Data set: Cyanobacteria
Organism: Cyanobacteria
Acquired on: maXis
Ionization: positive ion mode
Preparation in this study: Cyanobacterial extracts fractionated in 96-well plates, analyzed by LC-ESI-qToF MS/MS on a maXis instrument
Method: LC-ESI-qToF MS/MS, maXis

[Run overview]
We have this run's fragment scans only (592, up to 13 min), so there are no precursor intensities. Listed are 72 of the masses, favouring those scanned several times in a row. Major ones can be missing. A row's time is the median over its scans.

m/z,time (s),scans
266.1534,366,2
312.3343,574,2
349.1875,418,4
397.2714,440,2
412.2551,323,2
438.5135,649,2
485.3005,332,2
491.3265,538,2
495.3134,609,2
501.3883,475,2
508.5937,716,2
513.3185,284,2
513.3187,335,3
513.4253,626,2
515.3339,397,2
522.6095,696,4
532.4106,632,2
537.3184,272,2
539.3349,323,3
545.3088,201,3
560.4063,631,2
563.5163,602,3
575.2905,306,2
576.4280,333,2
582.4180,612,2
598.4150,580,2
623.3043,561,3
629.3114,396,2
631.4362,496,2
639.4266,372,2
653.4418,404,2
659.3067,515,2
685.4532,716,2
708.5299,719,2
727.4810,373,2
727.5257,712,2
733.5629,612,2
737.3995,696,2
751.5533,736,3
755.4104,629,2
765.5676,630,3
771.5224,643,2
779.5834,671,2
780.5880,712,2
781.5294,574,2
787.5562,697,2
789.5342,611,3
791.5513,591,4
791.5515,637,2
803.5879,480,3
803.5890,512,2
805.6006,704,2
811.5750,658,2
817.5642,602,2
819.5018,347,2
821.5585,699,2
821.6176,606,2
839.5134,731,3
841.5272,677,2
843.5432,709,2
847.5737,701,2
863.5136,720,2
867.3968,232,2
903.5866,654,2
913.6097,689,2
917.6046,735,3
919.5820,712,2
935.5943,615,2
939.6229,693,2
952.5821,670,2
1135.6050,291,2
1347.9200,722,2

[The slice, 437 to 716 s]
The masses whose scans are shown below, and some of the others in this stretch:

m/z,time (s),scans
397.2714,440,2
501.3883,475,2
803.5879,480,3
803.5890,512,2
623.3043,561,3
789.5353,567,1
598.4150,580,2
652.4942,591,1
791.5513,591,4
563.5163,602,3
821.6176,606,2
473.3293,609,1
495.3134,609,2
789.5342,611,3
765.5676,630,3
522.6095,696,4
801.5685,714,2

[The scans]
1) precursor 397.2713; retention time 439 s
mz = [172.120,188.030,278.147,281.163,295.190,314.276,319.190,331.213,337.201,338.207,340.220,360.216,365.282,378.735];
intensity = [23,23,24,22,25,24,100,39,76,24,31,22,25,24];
Best ion formula, uncertain: C24H38NaO3+. Another ion of the same compound would help confirm this.

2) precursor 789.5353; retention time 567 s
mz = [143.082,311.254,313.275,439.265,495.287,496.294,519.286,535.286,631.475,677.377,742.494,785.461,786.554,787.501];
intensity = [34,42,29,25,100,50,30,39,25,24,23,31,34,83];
The ion is C40H78NaO13+. Another ion of the same compound would help confirm this.

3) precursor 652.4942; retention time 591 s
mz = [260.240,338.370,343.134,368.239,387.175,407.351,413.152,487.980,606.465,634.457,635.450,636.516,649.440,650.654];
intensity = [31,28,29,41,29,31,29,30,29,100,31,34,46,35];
Best ion formula, uncertain: C34H70NO10+. This scan alone may not settle the call.

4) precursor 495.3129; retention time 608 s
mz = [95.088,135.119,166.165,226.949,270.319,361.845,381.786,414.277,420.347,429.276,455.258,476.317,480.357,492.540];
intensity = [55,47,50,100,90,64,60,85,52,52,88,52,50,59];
Best ion formula, uncertain: C29H44NaO5+. Another ion of the same compound would help confirm this.

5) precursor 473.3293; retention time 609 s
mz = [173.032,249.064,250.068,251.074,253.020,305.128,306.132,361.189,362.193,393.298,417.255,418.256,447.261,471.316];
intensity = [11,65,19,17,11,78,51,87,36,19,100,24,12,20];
Best ion formula, uncertain: C29H45O5+. This scan alone may not settle the call. Some main peaks are unassigned, so the spectrum may be mixed.

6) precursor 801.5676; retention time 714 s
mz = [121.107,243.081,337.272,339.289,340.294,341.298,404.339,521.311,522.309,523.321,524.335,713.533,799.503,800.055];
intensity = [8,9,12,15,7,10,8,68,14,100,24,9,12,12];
Best ion formula, uncertain: C44H82O10P+.

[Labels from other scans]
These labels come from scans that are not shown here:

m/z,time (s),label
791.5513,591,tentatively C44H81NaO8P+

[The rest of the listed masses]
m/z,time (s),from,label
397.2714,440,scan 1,tentatively C24H38NaO3+
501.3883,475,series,"probably a PEG-type polymer or detergent, in a series with steps of C2H4O"
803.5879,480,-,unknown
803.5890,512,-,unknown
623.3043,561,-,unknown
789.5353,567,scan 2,probably C40H78NaO13+
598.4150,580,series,"probably a PEG-type polymer or detergent, in a series with steps of C2H4O"
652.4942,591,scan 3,tentatively C34H70NO10+
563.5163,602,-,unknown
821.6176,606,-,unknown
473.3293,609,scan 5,tentatively C29H45O5+ (the spectrum may be mixed)
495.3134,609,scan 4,tentatively C29H44NaO5+
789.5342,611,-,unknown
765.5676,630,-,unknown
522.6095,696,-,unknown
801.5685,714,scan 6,tentatively C44H82O10P+